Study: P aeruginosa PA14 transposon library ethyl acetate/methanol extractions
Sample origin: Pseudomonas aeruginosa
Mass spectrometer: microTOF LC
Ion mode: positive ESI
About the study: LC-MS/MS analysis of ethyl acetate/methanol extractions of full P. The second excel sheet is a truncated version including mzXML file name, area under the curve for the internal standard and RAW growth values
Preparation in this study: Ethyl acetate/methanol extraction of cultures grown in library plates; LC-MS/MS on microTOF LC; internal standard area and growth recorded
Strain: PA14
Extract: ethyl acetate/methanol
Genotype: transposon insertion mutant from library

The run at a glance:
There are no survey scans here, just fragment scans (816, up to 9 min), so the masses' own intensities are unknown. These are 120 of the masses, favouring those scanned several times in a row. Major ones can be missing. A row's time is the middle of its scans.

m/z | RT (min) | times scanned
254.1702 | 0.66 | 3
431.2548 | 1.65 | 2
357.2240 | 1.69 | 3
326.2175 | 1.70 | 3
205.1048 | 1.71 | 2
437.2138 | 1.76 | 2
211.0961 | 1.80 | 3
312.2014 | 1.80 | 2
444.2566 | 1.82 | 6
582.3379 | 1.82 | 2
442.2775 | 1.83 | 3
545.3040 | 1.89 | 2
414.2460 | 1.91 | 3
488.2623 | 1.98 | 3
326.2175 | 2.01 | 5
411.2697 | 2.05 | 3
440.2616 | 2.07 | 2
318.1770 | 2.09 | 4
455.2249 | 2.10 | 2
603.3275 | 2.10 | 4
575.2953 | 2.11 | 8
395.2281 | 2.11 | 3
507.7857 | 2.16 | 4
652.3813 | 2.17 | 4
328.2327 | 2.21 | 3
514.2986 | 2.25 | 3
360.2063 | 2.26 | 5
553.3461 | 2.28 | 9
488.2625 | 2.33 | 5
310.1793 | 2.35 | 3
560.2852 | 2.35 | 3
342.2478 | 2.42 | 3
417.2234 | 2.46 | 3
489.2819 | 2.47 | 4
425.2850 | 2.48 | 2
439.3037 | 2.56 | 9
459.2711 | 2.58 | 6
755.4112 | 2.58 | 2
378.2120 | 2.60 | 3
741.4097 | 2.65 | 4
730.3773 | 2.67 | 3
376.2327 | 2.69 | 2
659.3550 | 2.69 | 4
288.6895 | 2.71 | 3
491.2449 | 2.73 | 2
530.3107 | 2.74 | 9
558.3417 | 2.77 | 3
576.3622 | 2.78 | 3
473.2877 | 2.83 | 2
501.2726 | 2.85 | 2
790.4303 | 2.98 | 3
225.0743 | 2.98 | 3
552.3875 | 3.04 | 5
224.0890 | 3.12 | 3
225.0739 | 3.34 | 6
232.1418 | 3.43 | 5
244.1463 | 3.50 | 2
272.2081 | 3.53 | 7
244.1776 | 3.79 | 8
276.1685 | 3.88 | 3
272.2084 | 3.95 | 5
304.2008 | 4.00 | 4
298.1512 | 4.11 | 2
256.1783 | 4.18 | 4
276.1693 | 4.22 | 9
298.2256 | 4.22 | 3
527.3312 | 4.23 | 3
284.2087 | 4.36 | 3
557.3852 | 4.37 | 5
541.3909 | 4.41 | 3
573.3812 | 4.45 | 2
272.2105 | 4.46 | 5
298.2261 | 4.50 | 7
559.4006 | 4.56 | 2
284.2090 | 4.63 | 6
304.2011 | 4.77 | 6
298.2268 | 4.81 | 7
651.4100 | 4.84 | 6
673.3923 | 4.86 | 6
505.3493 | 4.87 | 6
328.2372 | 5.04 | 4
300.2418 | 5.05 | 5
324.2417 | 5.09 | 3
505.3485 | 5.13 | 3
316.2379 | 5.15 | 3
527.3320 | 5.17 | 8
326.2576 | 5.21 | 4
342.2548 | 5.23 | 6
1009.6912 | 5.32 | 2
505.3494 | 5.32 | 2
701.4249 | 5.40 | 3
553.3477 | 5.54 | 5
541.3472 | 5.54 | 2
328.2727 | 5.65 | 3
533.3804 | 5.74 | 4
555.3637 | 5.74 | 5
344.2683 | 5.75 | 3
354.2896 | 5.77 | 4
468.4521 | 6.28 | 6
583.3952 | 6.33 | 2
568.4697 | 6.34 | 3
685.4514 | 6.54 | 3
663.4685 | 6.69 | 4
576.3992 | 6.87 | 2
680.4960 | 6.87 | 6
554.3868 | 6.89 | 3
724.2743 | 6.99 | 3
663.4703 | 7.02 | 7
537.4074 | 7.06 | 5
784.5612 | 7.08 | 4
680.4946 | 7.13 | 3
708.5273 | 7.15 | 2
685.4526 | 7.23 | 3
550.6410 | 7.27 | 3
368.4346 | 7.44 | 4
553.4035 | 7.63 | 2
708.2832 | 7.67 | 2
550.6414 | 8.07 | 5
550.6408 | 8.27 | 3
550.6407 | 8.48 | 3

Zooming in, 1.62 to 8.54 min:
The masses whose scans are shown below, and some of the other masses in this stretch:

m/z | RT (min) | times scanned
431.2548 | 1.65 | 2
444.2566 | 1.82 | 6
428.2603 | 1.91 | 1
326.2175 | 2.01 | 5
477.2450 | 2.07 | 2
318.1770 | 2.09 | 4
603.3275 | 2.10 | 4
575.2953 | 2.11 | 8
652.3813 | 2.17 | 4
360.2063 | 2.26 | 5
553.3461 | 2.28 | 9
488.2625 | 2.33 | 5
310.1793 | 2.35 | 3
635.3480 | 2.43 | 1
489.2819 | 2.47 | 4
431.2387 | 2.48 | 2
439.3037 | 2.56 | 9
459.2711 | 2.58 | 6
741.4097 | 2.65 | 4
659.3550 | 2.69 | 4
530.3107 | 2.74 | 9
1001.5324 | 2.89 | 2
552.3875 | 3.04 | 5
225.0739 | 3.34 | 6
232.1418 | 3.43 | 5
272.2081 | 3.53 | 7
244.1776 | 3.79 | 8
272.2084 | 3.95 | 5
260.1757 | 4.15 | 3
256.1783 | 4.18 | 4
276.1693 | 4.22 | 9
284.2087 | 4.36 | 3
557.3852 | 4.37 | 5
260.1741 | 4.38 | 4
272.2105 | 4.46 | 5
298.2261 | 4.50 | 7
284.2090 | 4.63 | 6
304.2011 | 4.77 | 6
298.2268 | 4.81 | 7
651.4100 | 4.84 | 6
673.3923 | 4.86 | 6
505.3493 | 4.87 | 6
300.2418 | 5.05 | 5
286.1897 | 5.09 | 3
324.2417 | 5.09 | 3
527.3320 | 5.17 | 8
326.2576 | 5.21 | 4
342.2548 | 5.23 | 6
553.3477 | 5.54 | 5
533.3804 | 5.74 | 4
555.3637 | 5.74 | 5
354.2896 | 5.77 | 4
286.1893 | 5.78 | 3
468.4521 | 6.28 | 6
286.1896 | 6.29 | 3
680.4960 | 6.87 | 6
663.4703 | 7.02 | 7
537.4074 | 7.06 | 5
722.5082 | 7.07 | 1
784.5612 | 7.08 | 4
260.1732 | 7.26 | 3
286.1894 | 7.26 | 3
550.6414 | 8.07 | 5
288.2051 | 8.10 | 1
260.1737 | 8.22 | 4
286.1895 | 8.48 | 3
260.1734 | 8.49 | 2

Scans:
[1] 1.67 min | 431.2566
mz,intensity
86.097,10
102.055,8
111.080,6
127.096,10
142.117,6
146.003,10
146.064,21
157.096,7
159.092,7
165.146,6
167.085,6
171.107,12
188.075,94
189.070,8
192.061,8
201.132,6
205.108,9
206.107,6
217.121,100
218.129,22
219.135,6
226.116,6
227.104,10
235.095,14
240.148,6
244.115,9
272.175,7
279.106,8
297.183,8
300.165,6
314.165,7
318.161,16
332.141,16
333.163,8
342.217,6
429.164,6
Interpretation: Tentative composition C24H35N2O5+. A better scan would help confirm this. Some main peaks are unassigned, so the spectrum may be mixed.

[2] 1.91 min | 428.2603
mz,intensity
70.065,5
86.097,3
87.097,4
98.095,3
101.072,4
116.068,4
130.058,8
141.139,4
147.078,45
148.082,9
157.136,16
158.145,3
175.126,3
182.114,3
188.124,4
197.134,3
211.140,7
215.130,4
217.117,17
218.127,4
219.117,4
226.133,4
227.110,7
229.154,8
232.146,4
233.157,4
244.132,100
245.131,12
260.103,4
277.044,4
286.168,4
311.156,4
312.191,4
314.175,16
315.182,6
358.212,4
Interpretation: Tentative composition C18H34N7O5+. The call may need more than this one scan.
Peaks: 315.182 C17H23N4O2+ | 314.175 C15H20N7O+ | 232.146 C13H18N3O+ | 229.154 C11H21N2O3+ | 226.133 C14H16N3+ | 211.140 C6H19N4O4+ | 147.078 C5H11N2O3+ | 141.139 C8H17N2+ | 70.065 C4H8N+

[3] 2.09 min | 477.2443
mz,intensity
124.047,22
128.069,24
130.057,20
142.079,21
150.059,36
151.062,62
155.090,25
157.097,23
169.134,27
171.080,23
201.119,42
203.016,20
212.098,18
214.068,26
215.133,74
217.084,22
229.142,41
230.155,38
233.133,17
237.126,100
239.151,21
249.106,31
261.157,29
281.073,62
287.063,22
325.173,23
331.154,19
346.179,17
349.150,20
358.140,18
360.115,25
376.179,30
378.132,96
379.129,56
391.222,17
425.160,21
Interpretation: Tentative composition C20H37N4O7S+. A better scan would help confirm this.
Peaks: 379.129 C13H23N4O7S+ | 378.132 C14H24N3O7S+ | 376.179 C17H30NO6S+ | 360.115 C15H22NO7S+ | 358.140 C15H24N3O5S+ | 229.142 C12H21O4+ | 215.133 C9H19N4S+ | 171.080 C12H11O+ | 169.134 C9H17N2O+ | 157.097 C7H13N2O2+ | 155.090 C9H15S+ | 150.059 C5H12NO2S+

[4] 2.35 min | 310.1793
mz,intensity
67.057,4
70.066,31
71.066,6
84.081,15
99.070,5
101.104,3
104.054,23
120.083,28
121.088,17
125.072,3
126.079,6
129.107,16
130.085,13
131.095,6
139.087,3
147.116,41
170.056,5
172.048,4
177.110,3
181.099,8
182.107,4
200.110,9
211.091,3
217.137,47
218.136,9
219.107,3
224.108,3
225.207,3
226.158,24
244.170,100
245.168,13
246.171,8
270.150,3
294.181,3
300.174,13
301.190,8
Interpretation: Tentative composition C15H24N3O4+. The call may need more than this one scan. Some main peaks are unassigned, so the spectrum may be mixed.

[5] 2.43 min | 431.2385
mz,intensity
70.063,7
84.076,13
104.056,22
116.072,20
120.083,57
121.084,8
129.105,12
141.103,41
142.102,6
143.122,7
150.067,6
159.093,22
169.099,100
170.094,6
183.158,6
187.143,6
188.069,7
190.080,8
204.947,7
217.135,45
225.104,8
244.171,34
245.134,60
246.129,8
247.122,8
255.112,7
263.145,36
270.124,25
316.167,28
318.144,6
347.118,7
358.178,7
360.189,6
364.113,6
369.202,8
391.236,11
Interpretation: Tentative composition C16H31N8O6+. The call may need more than this one scan.
Peaks: 369.202 C14H25N8O4+ | 360.189 C14H26N5O6+ | 263.145 C8H19N6O4+ | 246.129 C7H16N7O3+ | 170.094 C7H12N3O2+ | 159.093 C10H11N2+ | 141.103 C7H13N2O+ | 116.072 C5H10NO2+

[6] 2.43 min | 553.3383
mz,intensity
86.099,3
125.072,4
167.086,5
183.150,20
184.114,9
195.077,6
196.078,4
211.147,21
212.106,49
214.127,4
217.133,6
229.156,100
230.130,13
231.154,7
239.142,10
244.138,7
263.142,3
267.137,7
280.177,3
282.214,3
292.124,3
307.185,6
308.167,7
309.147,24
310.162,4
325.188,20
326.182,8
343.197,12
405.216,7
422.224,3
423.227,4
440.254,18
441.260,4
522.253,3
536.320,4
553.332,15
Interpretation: C26H45N6O7+; most likely C26H44N6O7 as [M+H]+. No structure assigned. A better scan would help confirm this.
Peaks: 553.332 C26H45N6O7+ (precursor) | 326.182 C14H24N5O4+ | 325.188 C15H25N4O4+ | 309.147 C15H21N2O5+ | 244.138 C9H18N5O3+ | 239.142 C17H19O+ | 231.154 C8H19N6O2+ | 230.130 C13H16N3O+ | 217.133 C13H17N2O+ | 212.106 C14H14NO+ | 211.147 C16H19+ | 195.077 C9H11N2O3+ | 184.114 C13H14N+ | 183.150 C10H19N2O+ | 167.086 C13H11+

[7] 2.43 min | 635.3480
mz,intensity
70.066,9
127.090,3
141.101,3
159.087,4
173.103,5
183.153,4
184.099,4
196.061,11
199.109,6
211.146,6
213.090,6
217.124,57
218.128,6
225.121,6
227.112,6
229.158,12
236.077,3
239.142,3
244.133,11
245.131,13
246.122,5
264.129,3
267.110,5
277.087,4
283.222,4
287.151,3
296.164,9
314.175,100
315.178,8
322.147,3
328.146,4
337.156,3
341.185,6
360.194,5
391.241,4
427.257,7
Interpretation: Tentative composition C30H47N6O9+. A better scan would help confirm this.
Peaks: 314.175 C19H24NO3+ | 296.164 C19H22NO2+ | 244.133 C15H18NO2+ | 229.158 C16H21O+ | 217.124 C14H17O2+ | 173.103 C6H13N4O2+ | 70.066 C4H8N+

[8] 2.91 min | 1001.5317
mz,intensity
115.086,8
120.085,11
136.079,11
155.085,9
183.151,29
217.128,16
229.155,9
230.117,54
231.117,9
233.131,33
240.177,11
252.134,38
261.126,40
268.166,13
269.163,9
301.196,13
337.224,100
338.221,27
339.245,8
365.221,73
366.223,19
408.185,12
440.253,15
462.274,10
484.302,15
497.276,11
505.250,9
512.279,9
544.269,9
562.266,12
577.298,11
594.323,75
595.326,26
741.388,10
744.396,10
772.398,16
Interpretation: Tentative composition C47H73N10O14+. The call may need more than this one scan.
Candidates for C47H72N10O14 [M+H]+, with the chance of each: CC(C)CC(NC(=O)C(NC(=O)C1CCCN1C(=O)C(CCC(=O)O)NC(=O)C(CCC(N)=O)NC(=O)C(N)Cc1ccc(O)cc1)C(C)C)C(=O)NCC(=O)N1CCCC1C(=O)NC(C(=O)O)C(C)C 0.23 | other 0.77
Peaks: 268.166 C13H22N3O3+ | 229.155 C11H21N2O3+ | 183.151 C10H19N2O+ | 155.085 C12H11+ | 115.086 C5H11N2O+

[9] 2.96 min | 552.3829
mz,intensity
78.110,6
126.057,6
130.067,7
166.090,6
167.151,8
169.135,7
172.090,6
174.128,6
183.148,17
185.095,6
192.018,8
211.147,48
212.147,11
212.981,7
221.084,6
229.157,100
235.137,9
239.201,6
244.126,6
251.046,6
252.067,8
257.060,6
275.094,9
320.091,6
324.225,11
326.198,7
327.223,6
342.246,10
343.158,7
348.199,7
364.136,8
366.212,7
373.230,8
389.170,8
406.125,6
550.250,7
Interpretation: C28H50N5O6+; most likely C28H49N5O6 as [M+H]+. No structure assigned. A better scan would help confirm this.
Candidates for C28H49N5O6 [M+H]+, with the chance of each: CCC(C)C(N)C(=O)N1CCCC1C(=O)NC(C(=O)N1CCCC1C(=O)NC(C(=O)O)C(C)CC)C(C)CC (in silico) 0.11 | CC(C)CC(N)C(=O)N1CCCC1C(=O)NC(CC(C)C)C(=O)N1CCCC1C(=O)NC(CC(C)C)C(=O)O 0.04 | other 0.85
Peaks: 373.230 C18H33N2O6+ | 366.212 C17H28N5O4+ | 343.158 C14H23N4O6+ | 342.246 C22H32NO2+ | 327.223 C12H31N4O6+ | 326.198 C17H28NO5+ | 252.067 C15H10NO3+ | 244.126 C5H18N5O6+ | 239.201 C15H27O2+ | 235.137 C8H19N4O4+ | 211.147 C16H19+ | 174.128 C12H16N+ | 169.135 C9H17N2O+

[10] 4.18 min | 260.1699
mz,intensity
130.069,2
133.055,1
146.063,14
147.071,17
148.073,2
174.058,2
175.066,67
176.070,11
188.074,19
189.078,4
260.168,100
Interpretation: Reads as calcium adduct ion (CaC15H26N+). A better scan would help confirm this.

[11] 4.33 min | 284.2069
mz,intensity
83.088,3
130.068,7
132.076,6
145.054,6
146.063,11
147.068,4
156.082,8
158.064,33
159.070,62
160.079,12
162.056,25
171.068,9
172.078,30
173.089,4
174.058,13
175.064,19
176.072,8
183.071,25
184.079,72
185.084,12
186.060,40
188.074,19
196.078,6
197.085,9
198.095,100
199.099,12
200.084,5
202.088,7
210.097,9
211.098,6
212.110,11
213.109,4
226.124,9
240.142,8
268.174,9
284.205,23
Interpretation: Reads as calcium adduct ion (CaC15H32O2+). A better scan would help confirm this.

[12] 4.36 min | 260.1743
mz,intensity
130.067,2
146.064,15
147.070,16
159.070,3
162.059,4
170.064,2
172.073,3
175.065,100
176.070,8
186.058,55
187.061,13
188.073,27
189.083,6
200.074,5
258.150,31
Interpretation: Reads as calcium adduct ion (CaC11H28N2O2+).

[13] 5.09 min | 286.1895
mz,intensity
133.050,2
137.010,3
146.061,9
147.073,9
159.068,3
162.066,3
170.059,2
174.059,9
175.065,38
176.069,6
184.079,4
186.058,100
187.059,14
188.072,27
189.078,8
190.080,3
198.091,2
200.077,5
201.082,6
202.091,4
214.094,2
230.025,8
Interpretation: Reads as calcium adduct ion (CaC17H28N+). A better scan would help confirm this.

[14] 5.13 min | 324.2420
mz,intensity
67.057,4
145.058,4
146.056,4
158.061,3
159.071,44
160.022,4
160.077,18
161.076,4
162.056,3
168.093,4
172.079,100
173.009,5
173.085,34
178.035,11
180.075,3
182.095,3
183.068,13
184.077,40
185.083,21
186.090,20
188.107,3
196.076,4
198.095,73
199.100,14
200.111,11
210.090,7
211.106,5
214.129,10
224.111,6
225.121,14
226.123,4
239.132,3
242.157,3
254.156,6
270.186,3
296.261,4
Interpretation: Reads as calcium adduct ion (CaC17H36N2O+).

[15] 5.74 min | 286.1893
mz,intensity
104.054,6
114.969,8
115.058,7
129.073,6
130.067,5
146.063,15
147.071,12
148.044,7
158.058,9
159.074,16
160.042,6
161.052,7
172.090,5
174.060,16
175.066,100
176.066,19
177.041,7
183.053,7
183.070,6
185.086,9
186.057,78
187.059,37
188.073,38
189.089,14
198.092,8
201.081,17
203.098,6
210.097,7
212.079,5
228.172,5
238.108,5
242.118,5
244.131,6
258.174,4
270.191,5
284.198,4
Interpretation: Reads as calcium adduct ion (CaC17H28N+). A better scan would help confirm this.

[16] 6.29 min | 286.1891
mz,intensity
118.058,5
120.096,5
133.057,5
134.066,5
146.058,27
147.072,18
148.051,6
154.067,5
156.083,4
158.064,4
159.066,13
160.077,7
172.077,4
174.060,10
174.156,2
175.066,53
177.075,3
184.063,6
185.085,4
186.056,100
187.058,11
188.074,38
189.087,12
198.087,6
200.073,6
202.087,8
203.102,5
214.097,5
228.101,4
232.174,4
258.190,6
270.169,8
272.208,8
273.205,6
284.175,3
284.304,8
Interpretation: Reads as calcium adduct ion (CaC17H28N+). A better scan would help confirm this.

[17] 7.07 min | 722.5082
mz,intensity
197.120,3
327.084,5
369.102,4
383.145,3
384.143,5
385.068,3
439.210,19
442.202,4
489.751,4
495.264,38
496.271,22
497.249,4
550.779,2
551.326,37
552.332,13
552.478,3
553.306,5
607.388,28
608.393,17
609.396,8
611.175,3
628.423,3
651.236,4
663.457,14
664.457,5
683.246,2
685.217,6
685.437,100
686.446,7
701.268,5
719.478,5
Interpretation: Tentative composition C39H74NNaO7P+. Another ion of the same compound would help confirm this. Some main peaks are unassigned, so the spectrum may be mixed.

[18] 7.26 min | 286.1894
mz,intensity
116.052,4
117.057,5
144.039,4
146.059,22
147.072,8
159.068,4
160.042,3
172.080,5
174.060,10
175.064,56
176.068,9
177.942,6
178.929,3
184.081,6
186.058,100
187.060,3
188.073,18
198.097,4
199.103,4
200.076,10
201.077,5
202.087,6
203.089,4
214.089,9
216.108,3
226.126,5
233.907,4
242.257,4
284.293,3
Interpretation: Reads as calcium adduct ion (CaC15H29NNa+).

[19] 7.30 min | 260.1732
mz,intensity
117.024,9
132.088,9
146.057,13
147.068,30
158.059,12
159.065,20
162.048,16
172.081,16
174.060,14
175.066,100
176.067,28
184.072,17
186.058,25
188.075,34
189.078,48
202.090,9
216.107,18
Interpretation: Reads as calcium adduct ion (CaC15H26N+). A better scan would help confirm this.

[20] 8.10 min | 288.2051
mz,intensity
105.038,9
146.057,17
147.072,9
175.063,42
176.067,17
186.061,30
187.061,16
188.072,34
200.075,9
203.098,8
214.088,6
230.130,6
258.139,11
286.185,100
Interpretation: Reads as magnesium adduct ion (MgC14H29N2ONa+).

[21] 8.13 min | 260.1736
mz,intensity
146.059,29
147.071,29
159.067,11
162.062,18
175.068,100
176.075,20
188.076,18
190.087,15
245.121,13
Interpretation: Reads as calcium adduct ion (CaC15H26N+). A better scan would help confirm this.

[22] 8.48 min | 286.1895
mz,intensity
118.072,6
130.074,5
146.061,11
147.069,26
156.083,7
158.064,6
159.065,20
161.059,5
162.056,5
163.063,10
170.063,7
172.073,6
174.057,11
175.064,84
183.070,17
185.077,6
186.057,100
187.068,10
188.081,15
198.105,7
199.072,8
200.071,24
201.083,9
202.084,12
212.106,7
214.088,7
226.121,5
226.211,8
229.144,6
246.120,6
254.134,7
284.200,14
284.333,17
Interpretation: Reads as calcium adduct ion (CaC17H28N+). A better scan would help confirm this.

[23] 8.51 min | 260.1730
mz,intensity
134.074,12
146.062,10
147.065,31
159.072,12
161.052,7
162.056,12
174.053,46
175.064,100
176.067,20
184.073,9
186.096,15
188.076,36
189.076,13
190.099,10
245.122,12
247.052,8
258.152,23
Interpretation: Reads as calcium adduct ion (CaC15H26N+). A better scan would help confirm this.

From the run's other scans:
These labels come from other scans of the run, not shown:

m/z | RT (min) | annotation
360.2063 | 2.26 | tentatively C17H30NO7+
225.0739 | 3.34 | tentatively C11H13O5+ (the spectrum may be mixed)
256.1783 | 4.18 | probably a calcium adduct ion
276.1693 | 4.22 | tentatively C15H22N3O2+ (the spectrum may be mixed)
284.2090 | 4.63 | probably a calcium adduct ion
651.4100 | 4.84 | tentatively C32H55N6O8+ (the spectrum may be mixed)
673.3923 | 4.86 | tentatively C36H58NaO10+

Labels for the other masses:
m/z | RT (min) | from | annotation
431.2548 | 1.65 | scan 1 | tentatively C24H35N2O5+ (the spectrum may be mixed)
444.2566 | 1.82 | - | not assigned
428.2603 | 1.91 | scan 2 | tentatively C18H34N7O5+
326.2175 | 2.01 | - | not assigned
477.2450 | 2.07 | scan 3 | tentatively C20H37N4O7S+
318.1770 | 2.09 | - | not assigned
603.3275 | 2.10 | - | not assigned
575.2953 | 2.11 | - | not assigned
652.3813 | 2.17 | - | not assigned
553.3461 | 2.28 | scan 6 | probably C26H44N6O7 [M+H]+
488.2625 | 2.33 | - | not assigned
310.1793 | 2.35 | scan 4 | tentatively C15H24N3O4+ (the spectrum may be mixed)
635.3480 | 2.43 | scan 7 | tentatively C30H47N6O9+
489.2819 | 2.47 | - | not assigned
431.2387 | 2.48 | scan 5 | tentatively C16H31N8O6+
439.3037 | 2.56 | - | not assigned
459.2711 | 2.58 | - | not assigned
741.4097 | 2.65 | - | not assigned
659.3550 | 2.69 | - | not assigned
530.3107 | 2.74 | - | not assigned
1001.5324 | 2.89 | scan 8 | tentatively C47H73N10O14+
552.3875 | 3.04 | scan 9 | probably C28H49N5O6 [M+H]+
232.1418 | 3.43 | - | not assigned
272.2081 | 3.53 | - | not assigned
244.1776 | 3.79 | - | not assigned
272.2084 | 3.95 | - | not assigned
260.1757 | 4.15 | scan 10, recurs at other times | probably a calcium adduct ion (perhaps background, or a peak's tail)
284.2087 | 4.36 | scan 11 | probably a calcium adduct ion
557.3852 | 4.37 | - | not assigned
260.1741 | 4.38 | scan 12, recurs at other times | probably a calcium adduct ion (perhaps background, or a peak's tail)
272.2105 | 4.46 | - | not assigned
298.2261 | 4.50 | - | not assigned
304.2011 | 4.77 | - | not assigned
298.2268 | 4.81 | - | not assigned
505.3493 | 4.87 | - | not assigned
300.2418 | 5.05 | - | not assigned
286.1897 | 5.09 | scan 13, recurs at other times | probably a calcium adduct ion (perhaps background, or a peak's tail)
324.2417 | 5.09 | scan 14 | probably a calcium adduct ion
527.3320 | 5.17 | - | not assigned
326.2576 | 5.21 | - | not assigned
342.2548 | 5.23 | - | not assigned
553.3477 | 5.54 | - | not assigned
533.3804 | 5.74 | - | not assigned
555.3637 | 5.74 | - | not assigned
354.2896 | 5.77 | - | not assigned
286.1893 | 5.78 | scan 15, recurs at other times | probably a calcium adduct ion (perhaps background, or a peak's tail)
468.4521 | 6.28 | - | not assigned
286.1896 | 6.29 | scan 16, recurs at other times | probably a calcium adduct ion (perhaps background, or a peak's tail)
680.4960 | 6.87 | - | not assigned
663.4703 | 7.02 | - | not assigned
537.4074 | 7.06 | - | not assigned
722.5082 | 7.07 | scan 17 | tentatively C39H74NNaO7P+ (the spectrum may be mixed)
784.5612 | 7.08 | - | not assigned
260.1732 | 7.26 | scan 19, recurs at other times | probably a calcium adduct ion (perhaps background, or a peak's tail)
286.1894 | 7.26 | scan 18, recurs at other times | probably a calcium adduct ion (perhaps background, or a peak's tail)
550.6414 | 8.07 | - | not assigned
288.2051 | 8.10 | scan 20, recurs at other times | probably a magnesium adduct ion (perhaps background, or a peak's tail)
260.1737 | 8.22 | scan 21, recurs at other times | probably a calcium adduct ion (perhaps background, or a peak's tail)
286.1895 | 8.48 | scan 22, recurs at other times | probably a calcium adduct ion (perhaps background, or a peak's tail)
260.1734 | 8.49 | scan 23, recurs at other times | probably a calcium adduct ion (perhaps background, or a peak's tail)